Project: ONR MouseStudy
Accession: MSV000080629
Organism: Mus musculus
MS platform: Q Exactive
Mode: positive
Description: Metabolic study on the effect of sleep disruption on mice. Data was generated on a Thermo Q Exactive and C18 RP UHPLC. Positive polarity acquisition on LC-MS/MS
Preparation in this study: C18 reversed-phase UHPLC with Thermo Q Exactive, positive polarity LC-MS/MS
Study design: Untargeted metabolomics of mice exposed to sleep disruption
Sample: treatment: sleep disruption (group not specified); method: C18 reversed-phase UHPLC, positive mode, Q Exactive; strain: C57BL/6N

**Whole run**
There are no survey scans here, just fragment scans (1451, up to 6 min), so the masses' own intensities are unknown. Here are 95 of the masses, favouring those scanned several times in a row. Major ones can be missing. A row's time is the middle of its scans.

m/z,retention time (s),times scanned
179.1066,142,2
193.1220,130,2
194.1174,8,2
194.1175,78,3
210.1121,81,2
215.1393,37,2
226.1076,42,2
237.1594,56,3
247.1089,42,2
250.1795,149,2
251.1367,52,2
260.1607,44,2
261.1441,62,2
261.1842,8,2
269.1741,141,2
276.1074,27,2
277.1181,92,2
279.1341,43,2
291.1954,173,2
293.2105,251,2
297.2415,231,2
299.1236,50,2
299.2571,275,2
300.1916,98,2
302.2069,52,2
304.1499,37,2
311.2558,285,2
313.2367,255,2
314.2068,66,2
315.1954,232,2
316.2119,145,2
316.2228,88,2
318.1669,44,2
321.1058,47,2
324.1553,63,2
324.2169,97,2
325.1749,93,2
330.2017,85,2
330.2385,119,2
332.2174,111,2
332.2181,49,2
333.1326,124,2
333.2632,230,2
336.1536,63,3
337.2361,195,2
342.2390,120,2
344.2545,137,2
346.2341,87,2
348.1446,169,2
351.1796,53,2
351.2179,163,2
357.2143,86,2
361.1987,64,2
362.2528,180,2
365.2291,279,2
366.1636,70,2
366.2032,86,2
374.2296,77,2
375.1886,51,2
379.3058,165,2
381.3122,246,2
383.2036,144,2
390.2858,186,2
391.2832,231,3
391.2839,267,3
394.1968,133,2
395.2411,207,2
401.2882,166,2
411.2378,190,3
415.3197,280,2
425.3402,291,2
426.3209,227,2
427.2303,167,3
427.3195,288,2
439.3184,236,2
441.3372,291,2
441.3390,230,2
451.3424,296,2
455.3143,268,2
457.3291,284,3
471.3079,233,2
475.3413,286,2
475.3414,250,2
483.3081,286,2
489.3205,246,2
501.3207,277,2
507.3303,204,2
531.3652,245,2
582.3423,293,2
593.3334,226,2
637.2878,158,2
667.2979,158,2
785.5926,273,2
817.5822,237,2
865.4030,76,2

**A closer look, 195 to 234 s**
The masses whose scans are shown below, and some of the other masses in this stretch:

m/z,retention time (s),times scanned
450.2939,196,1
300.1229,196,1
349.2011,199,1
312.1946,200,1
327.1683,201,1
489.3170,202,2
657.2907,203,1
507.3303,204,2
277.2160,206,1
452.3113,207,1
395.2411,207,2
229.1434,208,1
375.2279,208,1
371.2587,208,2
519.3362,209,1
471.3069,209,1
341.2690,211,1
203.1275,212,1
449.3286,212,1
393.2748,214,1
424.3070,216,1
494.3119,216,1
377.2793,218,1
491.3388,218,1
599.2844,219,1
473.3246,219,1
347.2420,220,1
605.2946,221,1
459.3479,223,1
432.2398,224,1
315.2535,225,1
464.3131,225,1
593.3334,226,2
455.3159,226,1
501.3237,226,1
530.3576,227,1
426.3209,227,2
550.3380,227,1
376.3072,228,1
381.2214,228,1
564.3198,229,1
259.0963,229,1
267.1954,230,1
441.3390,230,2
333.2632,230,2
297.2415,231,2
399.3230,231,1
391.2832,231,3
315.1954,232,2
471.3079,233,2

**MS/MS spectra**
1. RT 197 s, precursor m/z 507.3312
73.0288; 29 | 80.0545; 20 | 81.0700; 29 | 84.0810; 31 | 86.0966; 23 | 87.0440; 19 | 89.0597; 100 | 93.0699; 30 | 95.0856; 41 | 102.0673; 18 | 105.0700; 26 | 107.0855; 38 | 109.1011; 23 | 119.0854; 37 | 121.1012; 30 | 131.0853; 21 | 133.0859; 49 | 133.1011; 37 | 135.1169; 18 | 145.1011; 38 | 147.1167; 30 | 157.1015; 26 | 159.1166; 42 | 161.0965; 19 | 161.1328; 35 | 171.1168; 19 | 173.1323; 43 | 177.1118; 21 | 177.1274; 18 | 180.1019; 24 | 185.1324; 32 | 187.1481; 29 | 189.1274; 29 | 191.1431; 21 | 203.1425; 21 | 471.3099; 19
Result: Precursor loses 2 H2O to 471.3099. Small ions: 173.1323 C13H17+, 171.1168 C13H15+, 161.1328 C12H17+, 159.1166 C12H15+, 157.1015 C12H13+, 147.1167 C11H15+, 145.1011 C11H13+, 135.1169 C10H15+, 131.0853 C10H11+, 119.0854 C9H11+, 109.1011 C8H13+, 107.0855 C8H11+, 105.0700 C8H9+, 95.0856 C7H11+, 93.0699 C7H9+, 89.0597 C4H9O2+, 87.0440 C4H7O2+, 86.0966 C5H12N+, 84.0810 C5H10N+, 81.0700 C6H9+, 73.0288 C3H5O2+.

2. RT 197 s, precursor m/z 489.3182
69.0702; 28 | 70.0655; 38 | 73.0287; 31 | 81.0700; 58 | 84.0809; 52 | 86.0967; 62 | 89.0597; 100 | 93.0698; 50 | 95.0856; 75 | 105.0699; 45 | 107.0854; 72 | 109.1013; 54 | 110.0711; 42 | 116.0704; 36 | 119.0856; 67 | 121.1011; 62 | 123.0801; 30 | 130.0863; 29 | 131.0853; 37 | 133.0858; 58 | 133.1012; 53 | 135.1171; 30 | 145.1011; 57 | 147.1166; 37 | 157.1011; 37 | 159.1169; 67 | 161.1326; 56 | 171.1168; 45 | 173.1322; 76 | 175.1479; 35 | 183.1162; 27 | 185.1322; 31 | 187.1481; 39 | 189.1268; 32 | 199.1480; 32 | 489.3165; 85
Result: Small ions: 173.1322 C13H17+, 171.1168 C13H15+, 161.1326 C12H17+, 159.1169 C12H15+, 157.1011 C12H13+, 147.1166 C11H15+, 145.1011 C11H13+, 135.1171 C10H15+, 131.0853 C10H11+, 119.0856 C9H11+, 116.0704 C5H10NO2+, 109.1013 C8H13+, 107.0854 C8H11+, 105.0699 C8H9+, 95.0856 C7H11+, 93.0698 C7H9+, 89.0597 C4H9O2+, 86.0967 C5H12N+, 84.0809 C5H10N+, 81.0700 C6H9+, 73.0287 C3H5O2+, 70.0655 C4H8N+, 69.0702 C5H9+.

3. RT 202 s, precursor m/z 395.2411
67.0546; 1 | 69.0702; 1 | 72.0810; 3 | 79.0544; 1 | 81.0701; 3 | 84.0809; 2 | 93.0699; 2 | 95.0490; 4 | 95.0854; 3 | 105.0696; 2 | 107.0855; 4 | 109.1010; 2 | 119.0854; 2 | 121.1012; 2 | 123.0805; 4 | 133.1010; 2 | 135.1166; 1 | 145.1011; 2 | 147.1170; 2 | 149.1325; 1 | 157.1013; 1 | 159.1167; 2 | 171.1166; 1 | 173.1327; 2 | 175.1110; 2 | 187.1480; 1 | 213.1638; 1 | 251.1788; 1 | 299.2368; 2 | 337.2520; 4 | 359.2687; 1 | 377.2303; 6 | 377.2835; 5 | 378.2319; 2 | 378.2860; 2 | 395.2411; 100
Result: Precursor loses H2O to 377.2303. Small ions: 173.1327 C13H17+, 171.1166 C13H15+, 159.1167 C12H15+, 157.1013 C12H13+, 149.1325 C11H17+, 147.1170 C11H15+, 145.1011 C11H13+, 135.1166 C10H15+, 119.0854 C9H11+, 109.1010 C8H13+, 107.0855 C8H11+, 105.0696 C8H9+, 95.0854 C7H11+, 93.0699 C7H9+, 84.0809 C5H10N+, 81.0701 C6H9+, 79.0544 C6H7+, 72.0810 C4H10N+, 69.0702 C5H9+, 67.0546 C5H7+.

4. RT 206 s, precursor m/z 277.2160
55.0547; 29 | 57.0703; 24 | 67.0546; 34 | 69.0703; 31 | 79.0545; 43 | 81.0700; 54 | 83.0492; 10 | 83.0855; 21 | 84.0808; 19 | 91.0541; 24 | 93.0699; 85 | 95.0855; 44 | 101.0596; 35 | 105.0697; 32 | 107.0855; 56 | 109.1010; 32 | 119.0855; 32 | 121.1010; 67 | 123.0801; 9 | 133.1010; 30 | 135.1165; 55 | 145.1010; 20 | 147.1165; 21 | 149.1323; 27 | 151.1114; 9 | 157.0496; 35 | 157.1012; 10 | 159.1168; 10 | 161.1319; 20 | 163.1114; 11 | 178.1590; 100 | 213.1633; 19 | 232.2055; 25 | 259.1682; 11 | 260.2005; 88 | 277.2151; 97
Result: Small ions: 161.1319 C12H17+, 159.1168 C12H15+, 149.1323 C11H17+, 147.1165 C11H15+, 145.1010 C11H13+, 135.1165 C10H15+, 119.0855 C9H11+, 109.1010 C8H13+, 107.0855 C8H11+, 105.0697 C8H9+, 95.0855 C7H11+, 93.0699 C7H9+, 91.0541 C7H7+, 84.0808 C5H10N+, 83.0855 C6H11+, 81.0700 C6H9+, 79.0545 C6H7+, 69.0703 C5H9+, 67.0546 C5H7+, 57.0703 C4H9+, 55.0547 C4H7+.

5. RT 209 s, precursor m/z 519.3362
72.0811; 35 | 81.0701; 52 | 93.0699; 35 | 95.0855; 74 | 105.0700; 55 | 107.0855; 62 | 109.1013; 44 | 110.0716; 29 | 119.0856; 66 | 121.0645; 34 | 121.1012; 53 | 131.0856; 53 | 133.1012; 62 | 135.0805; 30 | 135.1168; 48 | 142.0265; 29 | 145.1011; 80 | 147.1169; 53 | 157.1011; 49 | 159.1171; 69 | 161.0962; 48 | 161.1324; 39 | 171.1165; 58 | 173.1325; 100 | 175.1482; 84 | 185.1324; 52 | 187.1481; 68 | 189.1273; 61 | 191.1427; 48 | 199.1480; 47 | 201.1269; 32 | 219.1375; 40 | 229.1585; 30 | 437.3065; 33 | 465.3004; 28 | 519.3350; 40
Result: Small ions: 173.1325 C13H17+, 171.1165 C13H15+, 161.1324 C12H17+, 159.1171 C12H15+, 157.1011 C12H13+, 147.1169 C11H15+, 145.1011 C11H13+, 135.1168 C10H15+, 131.0856 C10H11+, 119.0856 C9H11+, 109.1013 C8H13+, 107.0855 C8H11+, 105.0700 C8H9+, 95.0855 C7H11+, 93.0699 C7H9+, 81.0701 C6H9+, 72.0811 C4H10N+. Candidate ion formulas, none certain: C36H43N2O+ 0.09.

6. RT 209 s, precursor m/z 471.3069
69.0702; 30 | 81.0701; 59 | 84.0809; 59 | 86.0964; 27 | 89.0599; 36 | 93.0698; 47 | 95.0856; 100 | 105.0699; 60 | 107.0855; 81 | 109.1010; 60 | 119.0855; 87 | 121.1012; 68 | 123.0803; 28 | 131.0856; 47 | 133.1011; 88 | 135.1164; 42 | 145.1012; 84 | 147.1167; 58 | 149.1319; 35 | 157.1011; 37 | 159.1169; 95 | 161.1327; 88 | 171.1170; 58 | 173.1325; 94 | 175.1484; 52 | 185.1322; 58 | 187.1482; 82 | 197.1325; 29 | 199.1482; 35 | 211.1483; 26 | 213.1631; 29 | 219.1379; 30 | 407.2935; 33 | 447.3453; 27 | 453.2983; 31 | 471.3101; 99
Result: Precursor loses H2O to 453.2983. Small ions: 173.1325 C13H17+, 171.1170 C13H15+, 161.1327 C12H17+, 159.1169 C12H15+, 157.1011 C12H13+, 149.1319 C11H17+, 147.1167 C11H15+, 145.1012 C11H13+, 135.1164 C10H15+, 131.0856 C10H11+, 119.0855 C9H11+, 109.1010 C8H13+, 107.0855 C8H11+, 105.0699 C8H9+, 95.0856 C7H11+, 93.0698 C7H9+, 89.0599 C4H9O2+, 86.0964 C5H12N+, 84.0809 C5H10N+, 81.0701 C6H9+, 69.0702 C5H9+. Candidate ion formulas, none certain: C24H43N2O7+ 0.48.

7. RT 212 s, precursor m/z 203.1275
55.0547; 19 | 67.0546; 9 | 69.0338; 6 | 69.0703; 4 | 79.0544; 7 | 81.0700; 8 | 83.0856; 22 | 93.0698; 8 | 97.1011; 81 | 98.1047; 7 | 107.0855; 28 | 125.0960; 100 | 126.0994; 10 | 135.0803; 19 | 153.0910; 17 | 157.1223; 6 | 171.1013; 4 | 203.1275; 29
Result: [M+H]+ of C10H18O4; best candidate, uncertain: COC(=O)CCCCCCCC(=O)O. Estimated probability 0.66.
Ranked candidates for C10H18O4 [M+H]+:
- COC(=O)CCCCCCCC(=O)O (0.66)
- Sebacic acid, O=C(O)CCCCCCCCC(=O)O (0.09)
- not listed (0.25)
Assigned peaks:
- 55.0547: C4H7+
- 67.0546: C5H7+
- 69.0338: C4H5O+
- 79.0544: C6H7+
- 81.0700: C6H9+
- 83.0856: C6H11+
- 93.0698: C7H9+
- 97.1011: C7H13+
- 107.0855: C8H11+
- 125.0960: C8H13O+ loss of C2H6O3
- 135.0803: C9H11O+
- 153.0910: C9H13O2+
- 157.1223: C9H17O2+ loss of CH2O2
- 203.1275: C10H19O4+ (precursor)

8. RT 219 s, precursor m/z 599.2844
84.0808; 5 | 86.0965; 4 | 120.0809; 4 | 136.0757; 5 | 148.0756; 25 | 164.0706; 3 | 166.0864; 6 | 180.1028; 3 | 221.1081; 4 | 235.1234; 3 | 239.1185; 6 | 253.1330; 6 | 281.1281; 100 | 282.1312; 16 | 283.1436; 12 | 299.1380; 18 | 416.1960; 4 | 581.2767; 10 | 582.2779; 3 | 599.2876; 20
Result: Ion C34H39N4O6+, likely [M+H]+ of C34H38N4O6; structure open. Estimated probability 0.83. Likely class: Tetrapyrroles and derivatives.
Assigned peaks:
- 84.0808: C5H10N+
- 86.0965: C5H12N+
- 120.0809: C8H10N+
- 136.0757: C8H10NO+
- 148.0756: C9H10NO+
- 166.0864: C9H12NO2+
- 239.1185: C15H15N2O+
- 253.1330: C16H17N2O+
- 281.1281: C17H17N2O2+
- 283.1436: C17H19N2O2+
- 299.1380: C17H19N2O3+
- 581.2767: C34H37N4O5+ loss of H2O
- 599.2876: C34H39N4O6+ (precursor)

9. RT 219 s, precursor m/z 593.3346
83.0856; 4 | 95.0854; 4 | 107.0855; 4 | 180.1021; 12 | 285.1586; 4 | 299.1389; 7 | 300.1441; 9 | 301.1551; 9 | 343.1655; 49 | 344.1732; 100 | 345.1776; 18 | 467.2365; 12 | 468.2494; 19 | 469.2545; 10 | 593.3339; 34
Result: Ion C33H45N4O6+, likely [M+H]+ of C33H44N4O6; structure open. Estimated probability 0.71. Likely class: Tetrapyrroles and derivatives.
Ranked candidates for C33H44N4O6 [M+H]+:
- CCC1=C(C)C(Cc2[nH]c(C=C3N=C(CC4NC(=O)C(C)C4CC)C(C)=C3CCC(=O)O)c(CCC(=O)O)c2C)NC1=O (in silico) (0.16)
- not listed (0.84)
Assigned peaks:
- 83.0856: C6H11+
- 95.0854: C7H11+
- 107.0855: C8H11+
- 180.1021: C10H14NO2+
- 285.1586: C17H21N2O2+
- 299.1389: C17H19N2O3+
- 300.1441: C14H22NO6+
- 301.1551: C17H21N2O3+
- 343.1655: C19H23N2O4+
- 344.1732: C19H24N2O4+•
- 468.2494: C26H34N3O5+
- 469.2545: C26H35N3O5+•
- 593.3339: C33H45N4O6+ (precursor)

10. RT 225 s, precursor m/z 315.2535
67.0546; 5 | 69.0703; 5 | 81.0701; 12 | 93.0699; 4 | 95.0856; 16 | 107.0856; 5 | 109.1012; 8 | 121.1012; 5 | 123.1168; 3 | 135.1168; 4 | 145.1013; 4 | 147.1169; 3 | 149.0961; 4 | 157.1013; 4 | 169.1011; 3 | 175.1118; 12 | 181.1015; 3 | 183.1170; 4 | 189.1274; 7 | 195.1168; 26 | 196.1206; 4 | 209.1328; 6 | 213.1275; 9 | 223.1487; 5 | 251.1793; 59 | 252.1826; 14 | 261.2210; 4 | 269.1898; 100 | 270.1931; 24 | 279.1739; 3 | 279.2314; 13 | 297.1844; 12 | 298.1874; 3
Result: Best ion formula, uncertain: C18H35O4+. Another ion of the same compound would help confirm this. Much of the strong signal is not assigned to this ion.

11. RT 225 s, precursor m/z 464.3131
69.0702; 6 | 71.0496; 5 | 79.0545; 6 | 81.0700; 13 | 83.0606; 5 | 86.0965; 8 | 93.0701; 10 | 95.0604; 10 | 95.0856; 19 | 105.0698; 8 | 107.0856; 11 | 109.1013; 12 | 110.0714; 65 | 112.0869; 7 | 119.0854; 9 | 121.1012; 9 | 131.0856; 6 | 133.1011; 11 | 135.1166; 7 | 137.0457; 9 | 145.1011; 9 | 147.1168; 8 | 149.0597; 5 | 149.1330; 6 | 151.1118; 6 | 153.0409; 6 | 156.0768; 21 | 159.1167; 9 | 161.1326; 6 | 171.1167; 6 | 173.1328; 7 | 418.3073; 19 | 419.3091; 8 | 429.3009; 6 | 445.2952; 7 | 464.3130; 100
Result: Best ion formula, uncertain: C23H47NO6P+. The call may need more than this one scan. Estimated probability 0.59.
Assigned peaks:
- 69.0702: C5H9+
- 71.0496: C4H7O+
- 79.0545: C6H7+
- 81.0700: C6H9+
- 86.0965: C5H12N+
- 93.0701: C7H9+
- 95.0856: C7H11+
- 105.0698: C8H9+
- 107.0856: C8H11+
- 109.1013: C8H13+
- 119.0854: C9H11+
- 131.0856: C10H11+
- 135.1166: C10H15+
- 145.1011: C11H13+
- 147.1168: C11H15+
- 149.0597: C9H9O2+
- 149.1330: C11H17+
- 151.1118: C10H15O+
- 159.1167: C12H15+
- 161.1326: C12H17+
- 171.1167: C13H15+
- 173.1328: C13H17+
- 418.3073: C22H45NO4P+ loss of CH2O2
- 464.3130: C23H47NO6P+ (precursor)

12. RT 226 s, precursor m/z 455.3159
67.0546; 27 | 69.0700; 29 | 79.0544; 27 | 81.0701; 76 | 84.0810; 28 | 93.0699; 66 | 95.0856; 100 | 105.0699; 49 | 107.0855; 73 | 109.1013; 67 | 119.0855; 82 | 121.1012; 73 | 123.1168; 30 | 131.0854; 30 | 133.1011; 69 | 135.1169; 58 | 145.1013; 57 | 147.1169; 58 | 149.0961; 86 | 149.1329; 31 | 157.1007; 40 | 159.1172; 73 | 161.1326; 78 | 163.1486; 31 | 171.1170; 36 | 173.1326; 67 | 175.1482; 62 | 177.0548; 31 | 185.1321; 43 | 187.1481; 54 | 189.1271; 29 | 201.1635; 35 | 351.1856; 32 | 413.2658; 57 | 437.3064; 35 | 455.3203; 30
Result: Precursor loses H2O to 437.3064. Small ions: 173.1326 C13H17+, 171.1170 C13H15+, 163.1486 C12H19+, 161.1326 C12H17+, 159.1172 C12H15+, 157.1007 C12H13+, 149.1329 C11H17+, 147.1169 C11H15+, 145.1013 C11H13+, 135.1169 C10H15+, 131.0854 C10H11+, 123.1168 C9H15+, 119.0855 C9H11+, 109.1013 C8H13+, 107.0855 C8H11+, 105.0699 C8H9+, 95.0856 C7H11+, 93.0699 C7H9+, 84.0810 C5H10N+, 81.0701 C6H9+, 79.0544 C6H7+, 69.0700 C5H9+, 67.0546 C5H7+.

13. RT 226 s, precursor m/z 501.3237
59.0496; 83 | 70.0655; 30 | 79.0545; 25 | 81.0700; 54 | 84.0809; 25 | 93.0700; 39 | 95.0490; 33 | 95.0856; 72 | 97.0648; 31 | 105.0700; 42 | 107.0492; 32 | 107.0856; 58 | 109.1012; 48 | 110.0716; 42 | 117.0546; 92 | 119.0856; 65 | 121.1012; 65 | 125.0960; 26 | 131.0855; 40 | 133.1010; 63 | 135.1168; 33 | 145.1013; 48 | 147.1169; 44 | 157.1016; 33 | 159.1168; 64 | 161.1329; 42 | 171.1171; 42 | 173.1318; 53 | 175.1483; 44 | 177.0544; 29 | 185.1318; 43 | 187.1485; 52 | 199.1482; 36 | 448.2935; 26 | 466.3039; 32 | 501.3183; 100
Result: Small ions: 173.1318 C13H17+, 171.1171 C13H15+, 161.1329 C12H17+, 159.1168 C12H15+, 157.1016 C12H13+, 147.1169 C11H15+, 145.1013 C11H13+, 135.1168 C10H15+, 131.0855 C10H11+, 119.0856 C9H11+, 117.0546 C5H9O3+, 109.1012 C8H13+, 107.0856 C8H11+, 105.0700 C8H9+, 95.0856 C7H11+, 93.0700 C7H9+, 84.0809 C5H10N+, 81.0700 C6H9+, 79.0545 C6H7+, 70.0655 C4H8N+, 59.0496 C3H7O+.

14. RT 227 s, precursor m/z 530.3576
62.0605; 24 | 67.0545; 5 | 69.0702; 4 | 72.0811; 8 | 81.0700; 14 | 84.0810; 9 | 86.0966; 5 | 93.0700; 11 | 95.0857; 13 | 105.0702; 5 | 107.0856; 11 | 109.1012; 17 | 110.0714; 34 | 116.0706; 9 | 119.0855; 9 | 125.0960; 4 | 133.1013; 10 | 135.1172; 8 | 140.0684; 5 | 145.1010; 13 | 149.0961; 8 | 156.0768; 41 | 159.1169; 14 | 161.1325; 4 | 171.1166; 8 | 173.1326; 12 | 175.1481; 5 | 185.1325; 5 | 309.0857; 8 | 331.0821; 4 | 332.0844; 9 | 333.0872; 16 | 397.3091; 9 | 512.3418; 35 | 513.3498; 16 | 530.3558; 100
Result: [M+H]+ of C30H47N3O5; a weak lead is His-CDCA, CC(CCC(=O)NC(Cc1cnc[nH]1)C(=O)O)C1CCC2C3C(O)CC4CC(O)CCC4(C)C3CCC12C or something close to it. Estimated probability 0.56. Likely class: Steroids and steroid derivatives.
Assigned peaks:
- 62.0605: C2H8NO+
- 67.0545: C5H7+
- 69.0702: C5H9+
- 72.0811: C4H10N+
- 81.0700: C6H9+
- 84.0810: C5H10N+
- 86.0966: C5H12N+
- 93.0700: C7H9+
- 95.0857: C7H11+
- 105.0702: C8H9+
- 107.0856: C8H11+
- 109.1012: C8H13+
- 110.0714: C5H8N3+
- 116.0706: C5H10NO2+
- 119.0855: C9H11+
- 125.0960: C8H13O+
- 135.1172: C10H15+
- 145.1010: C11H13+
- 149.0961: C10H13O+
- 156.0768: C6H10N3O2+
- 159.1169: C12H15+
- 161.1325: C12H17+
- 171.1166: C13H15+
- 173.1326: C13H17+
- 175.1481: C13H19+
- 185.1325: C14H17+
- 397.3091: C27H41O2+
- 530.3558: C30H48N3O5+ (precursor)

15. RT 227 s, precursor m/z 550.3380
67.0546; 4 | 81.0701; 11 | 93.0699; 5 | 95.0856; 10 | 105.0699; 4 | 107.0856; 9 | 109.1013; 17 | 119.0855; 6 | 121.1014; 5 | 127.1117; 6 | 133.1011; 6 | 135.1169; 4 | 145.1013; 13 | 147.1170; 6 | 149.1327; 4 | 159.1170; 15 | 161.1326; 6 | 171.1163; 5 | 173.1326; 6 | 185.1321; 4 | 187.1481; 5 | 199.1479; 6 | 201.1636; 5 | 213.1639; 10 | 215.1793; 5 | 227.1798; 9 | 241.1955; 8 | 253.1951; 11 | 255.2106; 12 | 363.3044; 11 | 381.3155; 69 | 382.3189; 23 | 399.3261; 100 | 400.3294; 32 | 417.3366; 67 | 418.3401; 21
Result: Ion C27H52NO8S+, likely [M+NH4]+ of C27H48O8S; structure open.

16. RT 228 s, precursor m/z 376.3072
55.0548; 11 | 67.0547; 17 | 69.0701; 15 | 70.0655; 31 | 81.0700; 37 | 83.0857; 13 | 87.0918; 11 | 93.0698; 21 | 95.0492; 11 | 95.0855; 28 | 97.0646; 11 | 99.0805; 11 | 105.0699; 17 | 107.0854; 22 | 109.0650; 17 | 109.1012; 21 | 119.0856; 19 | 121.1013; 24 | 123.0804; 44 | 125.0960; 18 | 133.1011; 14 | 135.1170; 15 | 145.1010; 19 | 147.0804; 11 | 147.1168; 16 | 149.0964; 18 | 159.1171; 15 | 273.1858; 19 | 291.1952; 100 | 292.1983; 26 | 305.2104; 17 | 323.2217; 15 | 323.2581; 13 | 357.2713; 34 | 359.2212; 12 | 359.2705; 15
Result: Best ion formula, uncertain: C20H42NO5+. This scan alone may not settle the call. Estimated probability 0.71.
Assigned peaks:
- 55.0548: C4H7+
- 67.0547: C5H7+
- 69.0701: C5H9+
- 70.0655: C4H8N+
- 81.0700: C6H9+
- 83.0857: C6H11+
- 93.0698: C7H9+
- 95.0492: C6H7O+
- 95.0855: C7H11+
- 97.0646: C6H9O+
- 99.0805: C6H11O+
- 105.0699: C8H9+
- 107.0854: C8H11+
- 109.0650: C7H9O+
- 109.1012: C8H13+
- 119.0856: C9H11+
- 123.0804: C8H11O+
- 125.0960: C8H13O+
- 135.1170: C10H15+
- 145.1010: C11H13+
- 147.0804: C10H11O+
- 147.1168: C11H15+
- 149.0964: C10H13O+
- 159.1171: C12H15+
- 323.2581: C20H35O3+ loss of 2 H2O + NH3

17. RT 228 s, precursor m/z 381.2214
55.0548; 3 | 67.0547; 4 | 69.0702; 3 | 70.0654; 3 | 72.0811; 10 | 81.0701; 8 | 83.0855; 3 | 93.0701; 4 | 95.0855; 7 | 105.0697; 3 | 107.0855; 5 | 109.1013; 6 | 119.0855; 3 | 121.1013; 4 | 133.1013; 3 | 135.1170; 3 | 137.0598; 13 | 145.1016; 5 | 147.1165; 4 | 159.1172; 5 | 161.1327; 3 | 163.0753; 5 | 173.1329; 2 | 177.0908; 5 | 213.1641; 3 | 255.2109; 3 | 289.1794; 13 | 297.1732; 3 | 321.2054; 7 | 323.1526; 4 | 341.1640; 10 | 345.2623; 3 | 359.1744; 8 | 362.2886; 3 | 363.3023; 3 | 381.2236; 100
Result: Small ions: 173.1329 C13H17+, 161.1327 C12H17+, 159.1172 C12H15+, 147.1165 C11H15+, 145.1016 C11H13+, 135.1170 C10H15+, 119.0855 C9H11+, 109.1013 C8H13+, 107.0855 C8H11+, 105.0697 C8H9+, 95.0855 C7H11+, 93.0701 C7H9+, 83.0855 C6H11+, 81.0701 C6H9+, 72.0811 C4H10N+, 70.0654 C4H8N+, 69.0702 C5H9+, 67.0547 C5H7+, 55.0548 C4H7+.

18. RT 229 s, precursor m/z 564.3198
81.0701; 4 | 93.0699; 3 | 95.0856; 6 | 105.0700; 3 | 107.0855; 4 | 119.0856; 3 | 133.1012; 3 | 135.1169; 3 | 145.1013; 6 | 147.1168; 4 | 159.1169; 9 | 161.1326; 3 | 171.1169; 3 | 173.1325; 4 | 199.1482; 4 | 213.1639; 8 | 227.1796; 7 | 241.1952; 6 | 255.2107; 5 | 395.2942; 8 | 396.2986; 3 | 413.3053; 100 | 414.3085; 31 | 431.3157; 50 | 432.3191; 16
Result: Ion C27H50NO9S+, likely [M+NH4]+ of C27H46O9S; structure open.

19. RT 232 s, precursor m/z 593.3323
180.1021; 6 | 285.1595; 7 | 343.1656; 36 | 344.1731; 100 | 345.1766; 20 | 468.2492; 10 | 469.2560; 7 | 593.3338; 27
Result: Ion C33H45N4O6+, likely [M+H]+ of C33H44N4O6; structure open. Estimated probability 0.74. Likely class: Tetrapyrroles and derivatives.
Ranked candidates for C33H44N4O6 [M+H]+:
- CCC1=C(C)C(Cc2[nH]c(C=C3N=C(CC4NC(=O)C(C)C4CC)C(C)=C3CCC(=O)O)c(CCC(=O)O)c2C)NC1=O (in silico) (0.16)
- not listed (0.84)
Assigned peaks:
- 180.1021: C10H14NO2+
- 285.1595: C17H21N2O2+
- 343.1656: C19H23N2O4+
- 344.1731: C19H24N2O4+•
- 468.2492: C26H34N3O5+
- 469.2560: C28H37O6+
- 593.3338: C33H45N4O6+ (precursor)

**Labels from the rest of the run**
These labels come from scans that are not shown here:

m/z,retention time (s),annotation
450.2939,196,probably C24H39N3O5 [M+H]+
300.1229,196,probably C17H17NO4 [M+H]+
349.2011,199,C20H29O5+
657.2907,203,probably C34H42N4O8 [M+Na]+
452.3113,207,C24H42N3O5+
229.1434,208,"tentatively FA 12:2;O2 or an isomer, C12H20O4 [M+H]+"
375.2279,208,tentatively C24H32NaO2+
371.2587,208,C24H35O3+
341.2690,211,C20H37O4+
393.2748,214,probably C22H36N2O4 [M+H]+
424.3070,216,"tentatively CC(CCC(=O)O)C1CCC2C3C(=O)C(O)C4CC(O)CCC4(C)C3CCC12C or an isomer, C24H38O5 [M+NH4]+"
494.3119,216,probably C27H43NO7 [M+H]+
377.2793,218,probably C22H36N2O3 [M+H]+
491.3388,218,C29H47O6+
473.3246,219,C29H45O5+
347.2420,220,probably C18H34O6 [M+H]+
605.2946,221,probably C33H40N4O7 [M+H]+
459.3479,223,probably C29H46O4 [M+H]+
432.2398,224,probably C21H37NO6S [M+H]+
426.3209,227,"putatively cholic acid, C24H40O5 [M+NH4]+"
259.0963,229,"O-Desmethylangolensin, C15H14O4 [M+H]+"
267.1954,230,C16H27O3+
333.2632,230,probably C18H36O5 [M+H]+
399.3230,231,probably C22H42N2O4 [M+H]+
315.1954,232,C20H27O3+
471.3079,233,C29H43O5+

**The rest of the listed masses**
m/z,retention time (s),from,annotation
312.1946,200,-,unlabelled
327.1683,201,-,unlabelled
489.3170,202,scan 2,unlabelled
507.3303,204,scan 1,unlabelled
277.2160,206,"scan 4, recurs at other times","unlabelled (perhaps background, or a peak's tail)"
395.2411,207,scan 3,unlabelled
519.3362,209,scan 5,unlabelled
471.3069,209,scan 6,unlabelled
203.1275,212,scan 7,"tentatively COC(=O)CCCCCCCC(=O)O, C10H18O4 [M+H]+"
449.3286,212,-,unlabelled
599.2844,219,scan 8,probably C34H38N4O6 [M+H]+
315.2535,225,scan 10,tentatively C18H35O4+ (the spectrum may be mixed)
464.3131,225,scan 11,tentatively C23H47NO6P+
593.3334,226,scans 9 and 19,probably C33H44N4O6 [M+H]+
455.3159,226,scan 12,unlabelled
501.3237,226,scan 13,unlabelled
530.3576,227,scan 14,"tentatively His-CDCA or an isomer, C30H47N3O5 [M+H]+"
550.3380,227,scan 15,probably C27H48O8S [M+NH4]+
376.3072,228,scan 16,tentatively C20H42NO5+
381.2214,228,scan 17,unlabelled
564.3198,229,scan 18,probably C27H46O9S [M+NH4]+
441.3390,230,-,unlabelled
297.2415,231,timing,probably [M+H-2H2O]+ of the molecule that gives 333.2632 (C18H36O5)
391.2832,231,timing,probably [M+H-H2O]+ of the molecule that gives 426.3209 (putatively cholic acid)

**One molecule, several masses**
- At 227 s, 2 masses probably come from one molecule, putatively cholic acid (C24H40O5): 426.3209 [M+NH4]+ and 391.2832 [M+H-H2O]+.
- At 230 s, 2 masses probably come from one molecule, C18H36O5: 333.2632 [M+H]+ and 297.2415 [M+H-2H2O]+.